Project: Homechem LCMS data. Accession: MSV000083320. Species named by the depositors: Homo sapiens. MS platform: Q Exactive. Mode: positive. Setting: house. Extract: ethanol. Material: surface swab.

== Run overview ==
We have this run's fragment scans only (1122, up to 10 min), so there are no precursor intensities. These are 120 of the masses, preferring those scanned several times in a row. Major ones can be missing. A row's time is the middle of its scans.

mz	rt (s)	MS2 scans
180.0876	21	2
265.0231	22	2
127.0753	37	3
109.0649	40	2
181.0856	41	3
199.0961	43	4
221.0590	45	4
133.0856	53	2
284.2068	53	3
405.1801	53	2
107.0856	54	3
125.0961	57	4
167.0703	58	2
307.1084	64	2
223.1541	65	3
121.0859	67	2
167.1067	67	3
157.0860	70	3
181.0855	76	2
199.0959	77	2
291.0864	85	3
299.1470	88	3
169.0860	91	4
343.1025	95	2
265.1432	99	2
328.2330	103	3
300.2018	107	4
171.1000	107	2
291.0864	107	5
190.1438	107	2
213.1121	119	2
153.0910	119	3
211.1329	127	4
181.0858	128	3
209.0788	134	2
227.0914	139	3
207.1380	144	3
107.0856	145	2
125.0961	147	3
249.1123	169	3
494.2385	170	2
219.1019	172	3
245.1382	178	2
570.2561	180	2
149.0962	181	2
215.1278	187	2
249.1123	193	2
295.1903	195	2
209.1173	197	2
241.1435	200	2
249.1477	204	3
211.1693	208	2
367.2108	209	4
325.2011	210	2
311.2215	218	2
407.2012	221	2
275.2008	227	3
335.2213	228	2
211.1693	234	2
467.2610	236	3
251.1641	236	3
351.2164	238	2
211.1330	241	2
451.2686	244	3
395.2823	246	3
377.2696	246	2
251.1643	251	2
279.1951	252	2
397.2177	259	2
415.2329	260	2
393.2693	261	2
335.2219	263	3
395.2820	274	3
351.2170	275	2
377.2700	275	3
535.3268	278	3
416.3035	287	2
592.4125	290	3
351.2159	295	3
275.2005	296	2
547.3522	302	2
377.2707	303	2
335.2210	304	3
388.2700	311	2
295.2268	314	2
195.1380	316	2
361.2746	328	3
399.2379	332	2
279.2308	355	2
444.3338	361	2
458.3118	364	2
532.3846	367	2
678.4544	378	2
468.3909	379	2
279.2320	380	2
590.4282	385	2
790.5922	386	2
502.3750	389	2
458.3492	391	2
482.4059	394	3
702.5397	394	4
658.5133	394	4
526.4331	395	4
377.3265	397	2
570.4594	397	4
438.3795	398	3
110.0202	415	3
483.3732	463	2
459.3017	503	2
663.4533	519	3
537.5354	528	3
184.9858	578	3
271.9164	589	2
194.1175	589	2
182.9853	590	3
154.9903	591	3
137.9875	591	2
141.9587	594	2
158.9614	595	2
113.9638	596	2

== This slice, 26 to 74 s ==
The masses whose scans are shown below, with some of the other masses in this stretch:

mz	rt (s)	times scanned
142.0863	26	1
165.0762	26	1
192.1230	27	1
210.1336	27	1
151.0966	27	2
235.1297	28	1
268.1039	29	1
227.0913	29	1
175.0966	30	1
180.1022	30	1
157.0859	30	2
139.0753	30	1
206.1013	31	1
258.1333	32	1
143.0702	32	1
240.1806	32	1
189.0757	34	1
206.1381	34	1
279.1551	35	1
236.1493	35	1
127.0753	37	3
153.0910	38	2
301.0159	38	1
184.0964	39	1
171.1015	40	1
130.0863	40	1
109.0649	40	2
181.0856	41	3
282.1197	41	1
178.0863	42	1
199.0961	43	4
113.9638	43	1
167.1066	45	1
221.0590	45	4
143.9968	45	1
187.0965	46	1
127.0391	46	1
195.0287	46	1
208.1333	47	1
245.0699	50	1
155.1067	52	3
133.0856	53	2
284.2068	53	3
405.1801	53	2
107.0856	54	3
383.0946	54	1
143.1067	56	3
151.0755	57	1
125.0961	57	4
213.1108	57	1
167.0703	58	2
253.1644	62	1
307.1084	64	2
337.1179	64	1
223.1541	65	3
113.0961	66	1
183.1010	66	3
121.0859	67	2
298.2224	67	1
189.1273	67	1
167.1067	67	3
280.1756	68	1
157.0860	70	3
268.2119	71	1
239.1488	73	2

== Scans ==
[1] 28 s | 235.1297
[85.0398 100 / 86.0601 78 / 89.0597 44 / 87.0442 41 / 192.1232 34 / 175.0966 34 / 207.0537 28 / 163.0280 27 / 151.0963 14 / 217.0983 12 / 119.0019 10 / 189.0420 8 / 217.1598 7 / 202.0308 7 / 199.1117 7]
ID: Best ion formula, uncertain: C9H19N2O5+. A better scan would help confirm this.
Peak assignments:
- 192.1232 = C8H18NO4+ (HNCO lost)
- 175.0966 = C8H15O4+ (CH4N2O lost)
- 151.0963 = C6H15O4+ (C3H4N2O lost)
- 89.0597 = C4H9O2+
- 87.0442 = C4H7O2+
- 86.0601 = C4H8NO+
- 85.0398 = C3H5N2O+

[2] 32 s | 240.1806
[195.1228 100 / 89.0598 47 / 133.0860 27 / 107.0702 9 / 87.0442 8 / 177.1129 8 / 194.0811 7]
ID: Likely formula C10H22O5 ([M+NH4]+, ion C10H26NO5+). Likely class: Organooxygen compounds.
Structure candidates for C10H22O5 [M+NH4]+, most likely first:
- 3,6,9,12-Tetraoxatetradecan-1-ol, CCOCCOCCOCCOCCO 43%
- not listed 57%
Peak assignments:
- 195.1228 = C8H19O5+ (C2H7N lost)
- 177.1129 = C8H17O4+
- 107.0702 = C4H11O3+
- 89.0598 = C4H9O2+
- 87.0442 = C4H7O2+

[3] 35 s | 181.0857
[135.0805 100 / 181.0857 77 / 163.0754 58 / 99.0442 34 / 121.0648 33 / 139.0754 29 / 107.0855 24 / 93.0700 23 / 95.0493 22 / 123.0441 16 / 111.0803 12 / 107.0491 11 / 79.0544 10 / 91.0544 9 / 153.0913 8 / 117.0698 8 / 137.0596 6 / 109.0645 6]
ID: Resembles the [M+H-H2O]+ spectrum of 3,4-dihydroxyphenylglycol (OCC(O)c1ccc(O)c(O)c1, m/z 153.0546); the precursor differs by +C2H4. Ion formula C10H13O3+. Treat the relationship as a lead only.
Peak assignments:
- 181.0857 = C10H13O3+ (precursor)
- 163.0754 = C10H11O2+ (H2O lost)
- 153.0913 = C9H13O2+ (CO lost)
- 139.0754 = C8H11O2+ (C2H2O lost)
- 137.0596 = C8H9O2+ (C2H4O lost)
- 135.0805 = C9H11O+ (CH2O2 lost)
- 123.0441 = C7H7O2+ (C3H6O lost)
- 121.0648 = C8H9O+ (C2H4O2 lost)
- 111.0803 = C7H11O+ (C3H2O2 lost)
- 107.0855 = C8H11+ (C2H2O3 lost)
- 107.0491 = C7H7O+ (C3H6O2 lost)
- 95.0493 = C6H7O+ (C4H6O2 lost)
- 93.0700 = C7H9+ (C3H4O3 lost)
- 79.0544 = C6H7+

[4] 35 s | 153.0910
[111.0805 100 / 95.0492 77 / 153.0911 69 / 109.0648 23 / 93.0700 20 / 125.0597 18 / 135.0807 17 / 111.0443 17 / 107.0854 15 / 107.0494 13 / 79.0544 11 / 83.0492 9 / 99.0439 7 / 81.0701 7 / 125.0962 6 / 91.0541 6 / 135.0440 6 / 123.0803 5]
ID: Composition C9H13O2+; not identified further.
Peak assignments:
- 153.0911 = C9H13O2+ (precursor)
- 135.0807 = C9H11O+ (H2O lost)
- 125.0962 = C8H13O+ (CO lost)
- 125.0597 = C7H9O2+ (C2H4 lost)
- 123.0803 = C8H11O+ (CH2O lost)
- 111.0805 = C7H11O+ (C2H2O lost)
- 111.0443 = C6H7O2+ (C3H6 lost)
- 109.0648 = C7H9O+ (C2H4O lost)
- 107.0854 = C8H11+ (CH2O2 lost)
- 107.0494 = C7H7O+ (C2H6O lost)
- 99.0439 = C5H7O2+ (C4H6 lost)
- 95.0492 = C6H7O+ (C3H6O lost)
- 93.0700 = C7H9+ (C2H4O2 lost)
- 91.0541 = C7H7+ (C2H6O2 lost)
- 83.0492 = C5H7O+ (C4H6O lost)
- 81.0701 = C6H9+ (C3H4O2 lost)
- 79.0544 = C6H7+ (C3H6O2 lost)

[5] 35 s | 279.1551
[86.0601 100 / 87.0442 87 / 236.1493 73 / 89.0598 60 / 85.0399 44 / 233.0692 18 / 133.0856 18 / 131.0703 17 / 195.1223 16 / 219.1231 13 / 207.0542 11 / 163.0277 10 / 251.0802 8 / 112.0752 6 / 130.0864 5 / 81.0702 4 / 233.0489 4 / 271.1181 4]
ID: Best ion formula, uncertain: C11H23N2O6+. Another ion of the same compound would help confirm this.
Peak assignments:
- 236.1493 = C10H22NO5+ (HNCO lost)
- 219.1231 = C10H19O5+ (CH4N2O lost)
- 195.1223 = C8H19O5+ (C3H4N2O lost)
- 133.0856 = C6H13O3+
- 131.0703 = C6H11O3+
- 130.0864 = C6H12NO2+
- 112.0752 = C6H10NO+
- 89.0598 = C4H9O2+
- 87.0442 = C4H7O2+
- 86.0601 = C4H8NO+
- 85.0399 = C3H5N2O+

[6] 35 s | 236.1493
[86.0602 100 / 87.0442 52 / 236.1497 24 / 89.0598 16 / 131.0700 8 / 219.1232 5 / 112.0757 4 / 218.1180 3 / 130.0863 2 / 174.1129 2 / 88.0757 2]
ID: Composition C10H22NO5+; not identified further.
Peak assignments:
- 236.1497 = C10H22NO5+ (precursor)
- 219.1232 = C10H19O5+ (NH3 lost)
- 131.0700 = C6H11O3+
- 89.0598 = C4H9O2+
- 87.0442 = C4H7O2+
- 86.0602 = C4H8NO+

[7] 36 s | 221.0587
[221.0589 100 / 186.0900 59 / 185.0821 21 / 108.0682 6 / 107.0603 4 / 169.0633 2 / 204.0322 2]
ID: Composition C10H10ClN4+; not identified further.
Peak assignments:
- 221.0589 = C10H10ClN4+ (precursor)
- 186.0900 = C10H10N4+•
- 185.0821 = C10H9N4+ (HCl lost)
- 107.0603 = C6H7N2+

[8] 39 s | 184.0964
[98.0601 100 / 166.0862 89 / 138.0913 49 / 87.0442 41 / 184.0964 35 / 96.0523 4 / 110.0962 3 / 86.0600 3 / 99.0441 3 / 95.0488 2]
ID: Composition C9H14NO3+; not identified further.
Structure candidates, most likely first:
- 4-(4-oxopentanoylamino)butanoic acid, CC(=O)CCC(=O)NCCCC(=O)O as [M+H-H2O]+ 31%
- 4-(pent-4-ynoylamino)butanoic acid, C#CCCC(=O)NCCCC(=O)O as [M+H]+ 6%
- not listed 63%
Peak assignments:
- 184.0964 = C9H14NO3+ (precursor)
- 166.0862 = C9H12NO2+ (H2O lost)
- 138.0913 = C8H12NO+ (CH2O2 lost)
- 98.0601 = C5H8NO+ (C4H6O2 lost)
- 87.0442 = C4H7O2+ (C5H7NO lost)

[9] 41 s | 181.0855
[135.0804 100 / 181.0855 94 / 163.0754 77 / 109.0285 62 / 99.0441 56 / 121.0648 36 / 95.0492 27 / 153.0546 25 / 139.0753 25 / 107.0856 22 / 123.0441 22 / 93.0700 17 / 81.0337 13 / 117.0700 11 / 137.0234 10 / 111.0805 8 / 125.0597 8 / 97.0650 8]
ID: Composition C10H13O3+; not identified further.
Peak assignments:
- 181.0855 = C10H13O3+ (precursor)
- 163.0754 = C10H11O2+ (H2O lost)
- 153.0546 = C8H9O3+ (C2H4 lost)
- 139.0753 = C8H11O2+ (C2H2O lost)
- 137.0234 = C7H5O3+ (C3H8 lost)
- 135.0804 = C9H11O+ (CH2O2 lost)
- 125.0597 = C7H9O2+ (C3H4O lost)
- 123.0441 = C7H7O2+ (C3H6O lost)
- 121.0648 = C8H9O+ (C2H4O2 lost)
- 117.0700 = C9H9+ (CH2O2 + H2O lost)
- 111.0805 = C7H11O+ (C3H2O2 lost)
- 109.0285 = C6H5O2+ (C4H8O lost)
- 107.0856 = C8H11+ (C2H2O3 lost)
- 99.0441 = C5H7O2+ (C5H6O lost)
- 97.0650 = C6H9O+ (C4H4O2 lost)
- 95.0492 = C6H7O+ (C4H6O2 lost)
- 93.0700 = C7H9+ (C3H4O3 lost)
- 81.0337 = C5H5O+

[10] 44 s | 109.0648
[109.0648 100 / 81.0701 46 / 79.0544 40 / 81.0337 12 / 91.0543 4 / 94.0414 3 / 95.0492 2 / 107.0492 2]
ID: Composition C7H9O+; not identified further.
Peak assignments:
- 109.0648 = C7H9O+ (precursor)
- 95.0492 = C6H7O+ (CH2 lost)
- 91.0543 = C7H7+ (H2O lost)
- 81.0701 = C6H9+ (CO lost)
- 81.0337 = C5H5O+ (C2H4 lost)
- 79.0544 = C6H7+ (CH2O lost)

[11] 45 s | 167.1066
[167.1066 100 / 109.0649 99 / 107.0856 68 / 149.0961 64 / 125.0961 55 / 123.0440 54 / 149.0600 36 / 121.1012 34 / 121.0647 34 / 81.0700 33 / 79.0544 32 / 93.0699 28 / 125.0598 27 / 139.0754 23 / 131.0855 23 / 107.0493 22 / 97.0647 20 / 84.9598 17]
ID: Composition C10H15O2+; not identified further.
Peak assignments:
- 167.1066 = C10H15O2+ (precursor)
- 149.0961 = C10H13O+ (H2O lost)
- 139.0754 = C8H11O2+ (C2H4 lost)
- 131.0855 = C10H11+ (2 H2O lost)
- 125.0961 = C8H13O+ (C2H2O lost)
- 125.0598 = C7H9O2+ (C3H6 lost)
- 123.0440 = C7H7O2+ (C3H8 lost)
- 121.1012 = C9H13+ (CH2O2 lost)
- 121.0647 = C8H9O+ (C2H6O lost)
- 109.0649 = C7H9O+ (C3H6O lost)
- 107.0856 = C8H11+ (C2H4O2 lost)
- 107.0493 = C7H7O+ (C3H8O lost)
- 97.0647 = C6H9O+ (C4H6O lost)
- 93.0699 = C7H9+ (C3H6O2 lost)
- 81.0700 = C6H9+ (C4H6O2 lost)
- 79.0544 = C6H7+ (C4H8O2 lost)

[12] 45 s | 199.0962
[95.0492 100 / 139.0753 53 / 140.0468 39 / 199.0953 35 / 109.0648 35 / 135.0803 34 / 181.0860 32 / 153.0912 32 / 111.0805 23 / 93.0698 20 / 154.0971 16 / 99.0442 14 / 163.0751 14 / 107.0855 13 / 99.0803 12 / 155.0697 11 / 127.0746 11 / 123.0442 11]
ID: Likely formula C10H14O4 ([M+H]+, ion C10H15O4+).
Peak assignments:
- 199.0953 = C10H15O4+ (precursor)
- 181.0860 = C10H13O3+ (H2O lost)
- 163.0751 = C10H11O2+ (2 H2O lost)
- 155.0697 = C8H11O3+ (C2H4O lost)
- 153.0912 = C9H13O2+ (CH2O2 lost)
- 140.0468 = C7H8O3+•
- 139.0753 = C8H11O2+ (C2H4O2 lost)
- 135.0803 = C9H11O+ (CH2O2 + H2O lost)
- 127.0746 = C7H11O2+ (C3H4O2 lost)
- 123.0442 = C7H7O2+ (C3H8O2 lost)
- 111.0805 = C7H11O+ (C3H4O3 lost)
- 109.0648 = C7H9O+ (C3H6O3 lost)
- 107.0855 = C8H11+ (C2H4O4 lost)
- 99.0803 = C6H11O+
- 99.0442 = C5H7O2+
- 95.0492 = C6H7O+
- 93.0698 = C7H9+

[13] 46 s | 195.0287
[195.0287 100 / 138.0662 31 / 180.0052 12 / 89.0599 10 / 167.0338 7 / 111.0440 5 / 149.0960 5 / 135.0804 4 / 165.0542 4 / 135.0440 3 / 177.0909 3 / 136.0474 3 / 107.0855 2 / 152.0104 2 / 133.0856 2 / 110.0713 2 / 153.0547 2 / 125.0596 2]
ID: Best ion formula, uncertain: C9H7O5+.

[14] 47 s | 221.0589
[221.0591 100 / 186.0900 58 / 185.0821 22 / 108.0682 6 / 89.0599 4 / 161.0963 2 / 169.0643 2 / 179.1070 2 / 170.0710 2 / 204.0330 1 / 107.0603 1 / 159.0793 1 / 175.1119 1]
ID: Likely formula C10H9ClN4 ([M+H]+, ion C10H10ClN4+).
Structure candidates for C10H9ClN4 [M+H]+, most likely first:
- 4-N-(6-chloropyridazin-3-yl)benzene-1,4-diamine, Nc1ccc(Nc2ccc(Cl)nn2)cc1 29%
- 4-N-(5-chloropyrimidin-2-yl)benzene-1,4-diamine, Nc1ccc(Nc2ncc(Cl)cn2)cc1 4%
- Nc1ccc(Nc2nccc(Cl)n2)cc1 (in silico) 3%
- not listed 64%
Peak assignments:
- 221.0591 = C10H10ClN4+ (precursor)
- 186.0900 = C10H10N4+•
- 185.0821 = C10H9N4+ (HCl lost)
- 108.0682 = C6H8N2+•

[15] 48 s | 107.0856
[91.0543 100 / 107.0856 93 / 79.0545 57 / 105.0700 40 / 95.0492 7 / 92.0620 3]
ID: Composition C8H11+; not identified further.
Peak assignments:
- 107.0856 = C8H11+ (precursor)
- 91.0543 = C7H7+ (CH4 lost)
- 79.0545 = C6H7+ (C2H4 lost)

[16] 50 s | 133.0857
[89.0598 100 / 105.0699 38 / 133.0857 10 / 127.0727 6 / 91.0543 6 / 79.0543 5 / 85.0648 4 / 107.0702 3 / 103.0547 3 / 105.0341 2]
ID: Composition C6H13O3+; not identified further. Possibly formed in the source.
Peak assignments:
- 133.0857 = C6H13O3+ (precursor)
- 89.0598 = C4H9O2+ (C2H4O lost)
- 85.0648 = C5H9O+ (CH4O2 lost)
- 79.0543 = C6H7+ (3 H2O lost)

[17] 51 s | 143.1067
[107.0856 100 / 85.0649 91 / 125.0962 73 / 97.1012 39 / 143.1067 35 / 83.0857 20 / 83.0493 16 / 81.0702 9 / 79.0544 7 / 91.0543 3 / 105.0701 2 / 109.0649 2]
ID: Likely formula C8H14O2 ([M+H]+, ion C8H15O2+).
Peak assignments:
- 143.1067 = C8H15O2+ (precursor)
- 125.0962 = C8H13O+ (H2O lost)
- 107.0856 = C8H11+ (2 H2O lost)
- 97.1012 = C7H13+ (CH2O2 lost)
- 85.0649 = C5H9O+ (C3H6O lost)
- 83.0857 = C6H11+ (C2H4O2 lost)
- 83.0493 = C5H7O+ (C3H8O lost)
- 81.0702 = C6H9+ (C2H6O2 lost)
- 79.0544 = C6H7+

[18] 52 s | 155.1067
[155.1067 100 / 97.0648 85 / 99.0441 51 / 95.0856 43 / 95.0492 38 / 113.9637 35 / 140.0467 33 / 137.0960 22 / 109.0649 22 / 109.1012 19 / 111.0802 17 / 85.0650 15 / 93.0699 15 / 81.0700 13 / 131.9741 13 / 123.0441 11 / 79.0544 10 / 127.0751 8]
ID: Likely formula C9H14O2 ([M+H]+, ion C9H15O2+).
Peak assignments:
- 155.1067 = C9H15O2+ (precursor)
- 137.0960 = C9H13O+ (H2O lost)
- 127.0751 = C7H11O2+ (C2H4 lost)
- 111.0802 = C7H11O+ (C2H4O lost)
- 109.1012 = C8H13+ (CH2O2 lost)
- 109.0649 = C7H9O+ (C2H6O lost)
- 99.0441 = C5H7O2+ (C4H8 lost)
- 97.0648 = C6H9O+ (C3H6O lost)
- 95.0856 = C7H11+ (C2H4O2 lost)
- 95.0492 = C6H7O+ (C3H8O lost)
- 93.0699 = C7H9+ (C2H6O2 lost)
- 85.0650 = C5H9O+ (C4H6O lost)
- 81.0700 = C6H9+ (C3H6O2 lost)
- 79.0544 = C6H7+ (C3H8O2 lost)

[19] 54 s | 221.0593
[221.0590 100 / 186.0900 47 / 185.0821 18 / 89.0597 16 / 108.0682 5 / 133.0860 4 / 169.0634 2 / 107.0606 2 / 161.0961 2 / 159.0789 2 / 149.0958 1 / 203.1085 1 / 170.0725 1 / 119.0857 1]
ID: Likely formula C10H9ClN4 ([M+H]+, ion C10H10ClN4+).
Structure candidates for C10H9ClN4 [M+H]+, most likely first:
- 4-N-(6-chloropyridazin-3-yl)benzene-1,4-diamine, Nc1ccc(Nc2ccc(Cl)nn2)cc1 29%
- 4-N-(5-chloropyrimidin-2-yl)benzene-1,4-diamine, Nc1ccc(Nc2ncc(Cl)cn2)cc1 4%
- Nc1ccc(Nc2nccc(Cl)n2)cc1 (in silico) 3%
- not listed 64%
Peak assignments:
- 221.0590 = C10H10ClN4+ (precursor)
- 186.0900 = C10H10N4+•
- 185.0821 = C10H9N4+ (HCl lost)

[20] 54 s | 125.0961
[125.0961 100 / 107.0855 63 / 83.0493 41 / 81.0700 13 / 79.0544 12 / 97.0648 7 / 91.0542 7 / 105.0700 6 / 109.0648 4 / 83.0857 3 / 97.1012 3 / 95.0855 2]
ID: Composition C8H13O+; not identified further. Likely class: Organooxygen compounds.
Peak assignments:
- 125.0961 = C8H13O+ (precursor)
- 109.0648 = C7H9O+ (CH4 lost)
- 107.0855 = C8H11+ (H2O lost)
- 97.1012 = C7H13+ (CO lost)
- 97.0648 = C6H9O+ (C2H4 lost)
- 91.0542 = C7H7+
- 83.0857 = C6H11+ (C2H2O lost)
- 83.0493 = C5H7O+ (C3H6 lost)
- 81.0700 = C6H9+ (C2H4O lost)
- 79.0544 = C6H7+ (C2H6O lost)

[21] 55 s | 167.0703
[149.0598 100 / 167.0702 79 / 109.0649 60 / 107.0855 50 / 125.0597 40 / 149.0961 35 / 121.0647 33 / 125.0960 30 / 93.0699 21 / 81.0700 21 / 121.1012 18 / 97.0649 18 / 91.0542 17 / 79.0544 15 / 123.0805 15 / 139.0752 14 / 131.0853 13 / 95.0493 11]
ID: Composition C9H11O3+; not identified further.
Peak assignments:
- 167.0702 = C9H11O3+ (precursor)
- 149.0598 = C9H9O2+ (H2O lost)
- 139.0752 = C8H11O2+ (CO lost)
- 125.0597 = C7H9O2+ (C2H2O lost)
- 123.0805 = C8H11O+ (CO2 lost)
- 121.0647 = C8H9O+ (CH2O2 lost)
- 109.0649 = C7H9O+ (C2H2O2 lost)
- 97.0649 = C6H9O+ (C3H2O2 lost)
- 95.0493 = C6H7O+ (C3H4O2 lost)
- 93.0699 = C7H9+ (C2H2O3 lost)
- 91.0542 = C7H7+ (C2H4O3 lost)
- 81.0700 = C6H9+ (C3H2O3 lost)
- 79.0544 = C6H7+ (C3H4O3 lost)

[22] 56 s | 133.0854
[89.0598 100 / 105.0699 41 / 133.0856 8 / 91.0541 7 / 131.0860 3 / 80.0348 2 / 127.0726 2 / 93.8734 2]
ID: Composition C6H13O3+; not identified further. Possibly formed in the source.
Peak assignments:
- 133.0856 = C6H13O3+ (precursor)
- 89.0598 = C4H9O2+ (C2H4O lost)

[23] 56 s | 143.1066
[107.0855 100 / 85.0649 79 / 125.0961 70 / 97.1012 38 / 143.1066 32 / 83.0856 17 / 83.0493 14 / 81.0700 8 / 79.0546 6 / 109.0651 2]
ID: Likely formula C8H14O2 ([M+H]+, ion C8H15O2+).
Peak assignments:
- 143.1066 = C8H15O2+ (precursor)
- 125.0961 = C8H13O+ (H2O lost)
- 107.0855 = C8H11+ (2 H2O lost)
- 97.1012 = C7H13+ (CH2O2 lost)
- 85.0649 = C5H9O+ (C3H6O lost)
- 83.0856 = C6H11+ (C2H4O2 lost)
- 83.0493 = C5H7O+ (C3H8O lost)
- 81.0700 = C6H9+ (C2H6O2 lost)
- 79.0546 = C6H7+

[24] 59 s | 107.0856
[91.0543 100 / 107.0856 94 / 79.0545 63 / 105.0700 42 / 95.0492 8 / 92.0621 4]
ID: Composition C8H11+; not identified further.
Peak assignments:
- 107.0856 = C8H11+ (precursor)
- 91.0543 = C7H7+ (CH4 lost)
- 79.0545 = C6H7+ (C2H4 lost)

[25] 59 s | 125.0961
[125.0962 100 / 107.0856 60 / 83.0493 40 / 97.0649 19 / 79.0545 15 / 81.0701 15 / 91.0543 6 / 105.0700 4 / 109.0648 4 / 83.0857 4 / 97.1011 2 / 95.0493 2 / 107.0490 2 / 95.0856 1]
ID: Composition C8H13O+; not identified further. Likely class: Organooxygen compounds.
Peak assignments:
- 125.0962 = C8H13O+ (precursor)
- 109.0648 = C7H9O+ (CH4 lost)
- 107.0856 = C8H11+ (H2O lost)
- 97.1011 = C7H13+ (CO lost)
- 97.0649 = C6H9O+ (C2H4 lost)
- 91.0543 = C7H7+
- 83.0857 = C6H11+ (C2H2O lost)
- 83.0493 = C5H7O+ (C3H6 lost)
- 81.0701 = C6H9+ (C2H4O lost)
- 79.0545 = C6H7+ (C2H6O lost)

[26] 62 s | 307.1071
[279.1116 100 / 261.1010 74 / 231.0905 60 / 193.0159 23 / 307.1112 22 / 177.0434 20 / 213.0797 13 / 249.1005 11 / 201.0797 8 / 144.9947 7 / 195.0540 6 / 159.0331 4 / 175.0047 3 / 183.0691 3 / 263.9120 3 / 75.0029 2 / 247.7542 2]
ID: Likely calcium adduct ion: CaC14H21NO4+.

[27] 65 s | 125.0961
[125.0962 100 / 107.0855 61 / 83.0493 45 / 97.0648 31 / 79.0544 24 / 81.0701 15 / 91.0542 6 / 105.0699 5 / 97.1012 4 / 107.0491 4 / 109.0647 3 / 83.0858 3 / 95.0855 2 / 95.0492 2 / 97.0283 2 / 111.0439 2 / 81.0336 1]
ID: Composition C8H13O+; not identified further. Likely class: Organooxygen compounds.
Peak assignments:
- 125.0962 = C8H13O+ (precursor)
- 109.0647 = C7H9O+ (CH4 lost)
- 107.0855 = C8H11+ (H2O lost)
- 97.1012 = C7H13+ (CO lost)
- 97.0648 = C6H9O+ (C2H4 lost)
- 95.0855 = C7H11+ (CH2O lost)
- 91.0542 = C7H7+
- 83.0858 = C6H11+ (C2H2O lost)
- 83.0493 = C5H7O+ (C3H6 lost)
- 81.0701 = C6H9+ (C2H4O lost)
- 79.0544 = C6H7+ (C2H6O lost)

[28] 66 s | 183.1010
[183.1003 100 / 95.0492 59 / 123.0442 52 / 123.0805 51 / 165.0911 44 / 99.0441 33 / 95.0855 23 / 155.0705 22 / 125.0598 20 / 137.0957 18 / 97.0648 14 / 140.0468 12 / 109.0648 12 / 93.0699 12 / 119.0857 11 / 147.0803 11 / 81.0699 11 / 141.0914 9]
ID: Composition C10H15O3+; not identified further.
Peak assignments:
- 183.1003 = C10H15O3+ (precursor)
- 165.0911 = C10H13O2+ (H2O lost)
- 155.0705 = C8H11O3+ (C2H4 lost)
- 147.0803 = C10H11O+ (2 H2O lost)
- 141.0914 = C8H13O2+ (C2H2O lost)
- 140.0468 = C7H8O3+•
- 137.0957 = C9H13O+ (CH2O2 lost)
- 125.0598 = C7H9O2+ (C3H6O lost)
- 123.0805 = C8H11O+ (C2H4O2 lost)
- 123.0442 = C7H7O2+ (C3H8O lost)
- 119.0857 = C9H11+ (CH2O2 + H2O lost)
- 109.0648 = C7H9O+ (C3H6O2 lost)
- 99.0441 = C5H7O2+ (C5H8O lost)
- 97.0648 = C6H9O+ (C4H6O2 lost)
- 95.0855 = C7H11+ (C3H4O3 lost)
- 95.0492 = C6H7O+ (C4H8O2 lost)
- 93.0699 = C7H9+ (C3H6O3 lost)
- 81.0699 = C6H9+

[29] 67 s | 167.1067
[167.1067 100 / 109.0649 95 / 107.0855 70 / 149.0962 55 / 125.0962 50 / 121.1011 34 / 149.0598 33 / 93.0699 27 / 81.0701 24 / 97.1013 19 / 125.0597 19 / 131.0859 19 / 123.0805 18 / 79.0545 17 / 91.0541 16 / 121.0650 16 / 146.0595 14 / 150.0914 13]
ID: Composition C10H15O2+; not identified further.
Peak assignments:
- 167.1067 = C10H15O2+ (precursor)
- 149.0962 = C10H13O+ (H2O lost)
- 131.0859 = C10H11+ (2 H2O lost)
- 125.0962 = C8H13O+ (C2H2O lost)
- 125.0597 = C7H9O2+ (C3H6 lost)
- 123.0805 = C8H11O+ (C2H4O lost)
- 121.1011 = C9H13+ (CH2O2 lost)
- 121.0650 = C8H9O+ (C2H6O lost)
- 109.0649 = C7H9O+ (C3H6O lost)
- 107.0855 = C8H11+ (C2H4O2 lost)
- 97.1013 = C7H13+ (C3H2O2 lost)
- 93.0699 = C7H9+ (C3H6O2 lost)
- 91.0541 = C7H7+ (C3H8O2 lost)
- 81.0701 = C6H9+ (C4H6O2 lost)
- 79.0545 = C6H7+ (C4H8O2 lost)

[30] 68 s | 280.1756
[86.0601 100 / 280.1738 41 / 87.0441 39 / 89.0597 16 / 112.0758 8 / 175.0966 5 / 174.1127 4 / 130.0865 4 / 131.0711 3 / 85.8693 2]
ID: Composition C12H26NO6+; not identified further.
Peak assignments:
- 280.1738 = C12H26NO6+ (precursor)
- 175.0966 = C8H15O4+
- 174.1127 = C8H16NO3+
- 112.0758 = C6H10NO+
- 89.0597 = C4H9O2+
- 87.0441 = C4H7O2+
- 86.0601 = C4H8NO+

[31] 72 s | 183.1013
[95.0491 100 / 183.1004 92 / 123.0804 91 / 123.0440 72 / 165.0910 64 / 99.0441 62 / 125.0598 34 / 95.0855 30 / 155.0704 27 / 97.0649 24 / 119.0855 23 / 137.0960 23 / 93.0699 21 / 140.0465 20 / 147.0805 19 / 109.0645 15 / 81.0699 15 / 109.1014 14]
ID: Composition C10H15O3+; not identified further.
Peak assignments:
- 183.1004 = C10H15O3+ (precursor)
- 165.0910 = C10H13O2+ (H2O lost)
- 155.0704 = C8H11O3+ (C2H4 lost)
- 147.0805 = C10H11O+ (2 H2O lost)
- 140.0465 = C7H8O3+•
- 137.0960 = C9H13O+ (CH2O2 lost)
- 125.0598 = C7H9O2+ (C3H6O lost)
- 123.0804 = C8H11O+ (C2H4O2 lost)
- 123.0440 = C7H7O2+ (C3H8O lost)
- 119.0855 = C9H11+ (CH2O2 + H2O lost)
- 109.1014 = C8H13+ (C2H2O3 lost)
- 109.0645 = C7H9O+ (C3H6O2 lost)
- 99.0441 = C5H7O2+ (C5H8O lost)
- 97.0649 = C6H9O+ (C4H6O2 lost)
- 95.0855 = C7H11+ (C3H4O3 lost)
- 95.0491 = C6H7O+ (C4H8O2 lost)
- 93.0699 = C7H9+ (C3H6O3 lost)
- 81.0699 = C6H9+

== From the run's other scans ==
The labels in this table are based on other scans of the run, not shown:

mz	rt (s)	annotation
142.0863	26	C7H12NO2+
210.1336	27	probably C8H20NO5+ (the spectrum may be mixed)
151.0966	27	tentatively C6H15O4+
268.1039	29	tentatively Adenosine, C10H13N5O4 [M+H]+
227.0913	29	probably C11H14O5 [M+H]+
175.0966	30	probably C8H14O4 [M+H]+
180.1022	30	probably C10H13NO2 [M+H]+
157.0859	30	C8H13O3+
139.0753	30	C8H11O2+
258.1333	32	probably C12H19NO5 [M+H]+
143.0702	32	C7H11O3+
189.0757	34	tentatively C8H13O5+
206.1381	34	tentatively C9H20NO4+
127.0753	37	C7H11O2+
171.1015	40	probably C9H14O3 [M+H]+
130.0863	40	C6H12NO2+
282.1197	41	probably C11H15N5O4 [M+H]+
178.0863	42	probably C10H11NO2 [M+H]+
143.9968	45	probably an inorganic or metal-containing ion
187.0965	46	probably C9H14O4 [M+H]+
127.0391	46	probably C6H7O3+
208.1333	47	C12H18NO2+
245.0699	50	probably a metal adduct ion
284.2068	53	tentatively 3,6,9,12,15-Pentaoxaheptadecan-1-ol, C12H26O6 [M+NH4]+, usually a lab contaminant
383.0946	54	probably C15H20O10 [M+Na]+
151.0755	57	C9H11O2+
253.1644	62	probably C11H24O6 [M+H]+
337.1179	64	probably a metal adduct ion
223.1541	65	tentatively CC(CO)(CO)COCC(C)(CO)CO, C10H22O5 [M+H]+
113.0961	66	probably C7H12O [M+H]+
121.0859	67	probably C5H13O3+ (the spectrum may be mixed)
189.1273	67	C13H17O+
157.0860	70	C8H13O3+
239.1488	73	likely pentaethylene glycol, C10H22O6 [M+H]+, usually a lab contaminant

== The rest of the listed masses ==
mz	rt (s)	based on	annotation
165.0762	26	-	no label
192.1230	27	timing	probably [M+NH4]+ of the molecule that gives 175.0966 (C8H14O4)
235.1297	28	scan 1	tentatively C9H19N2O5+
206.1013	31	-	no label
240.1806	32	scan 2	probably C10H22O5 [M+NH4]+
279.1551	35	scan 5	tentatively C11H23N2O6+
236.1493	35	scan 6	C10H22NO5+
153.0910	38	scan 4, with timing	probably [M+H-H2O]+ of the molecule that gives 171.1015 (C9H14O3)
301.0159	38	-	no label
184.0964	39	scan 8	C9H14NO3+
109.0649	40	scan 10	C7H9O+
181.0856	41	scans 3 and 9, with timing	probably [M+H-H2O]+ of the molecule that gives 199.0961 (C10H14O4)
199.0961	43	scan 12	probably C10H14O4 [M+H]+
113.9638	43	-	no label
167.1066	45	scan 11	C10H15O2+
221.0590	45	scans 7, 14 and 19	probably C10H9ClN4 [M+H]+
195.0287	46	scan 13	tentatively C9H7O5+
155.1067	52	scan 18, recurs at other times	probably C9H14O2 [M+H]+ (perhaps background, or a peak's tail)
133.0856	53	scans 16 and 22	C6H13O3+
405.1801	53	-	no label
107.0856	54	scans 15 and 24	C8H11+
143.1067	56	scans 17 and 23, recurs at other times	probably C8H14O2 [M+H]+ (perhaps background, or a peak's tail)
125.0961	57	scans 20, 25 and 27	C8H13O+
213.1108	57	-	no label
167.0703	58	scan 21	C9H11O3+
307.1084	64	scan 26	probably a calcium adduct ion
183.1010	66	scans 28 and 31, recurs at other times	C10H15O3+ (perhaps background, or a peak's tail)
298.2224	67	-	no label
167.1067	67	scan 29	C10H15O2+
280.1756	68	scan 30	C12H26NO6+
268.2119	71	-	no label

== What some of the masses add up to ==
- At 30 s, 2 masses probably come from one molecule, C8H14O4: 175.0966 [M+H]+ and 192.1230 [M+NH4]+.
- At 40 s, 2 masses probably come from one molecule, C9H14O3: 171.1015 [M+H]+ and 153.0910 [M+H-H2O]+.
- At 43 s, 2 masses probably come from one molecule, C10H14O4: 199.0961 [M+H]+ and 181.0856 [M+H-H2O]+.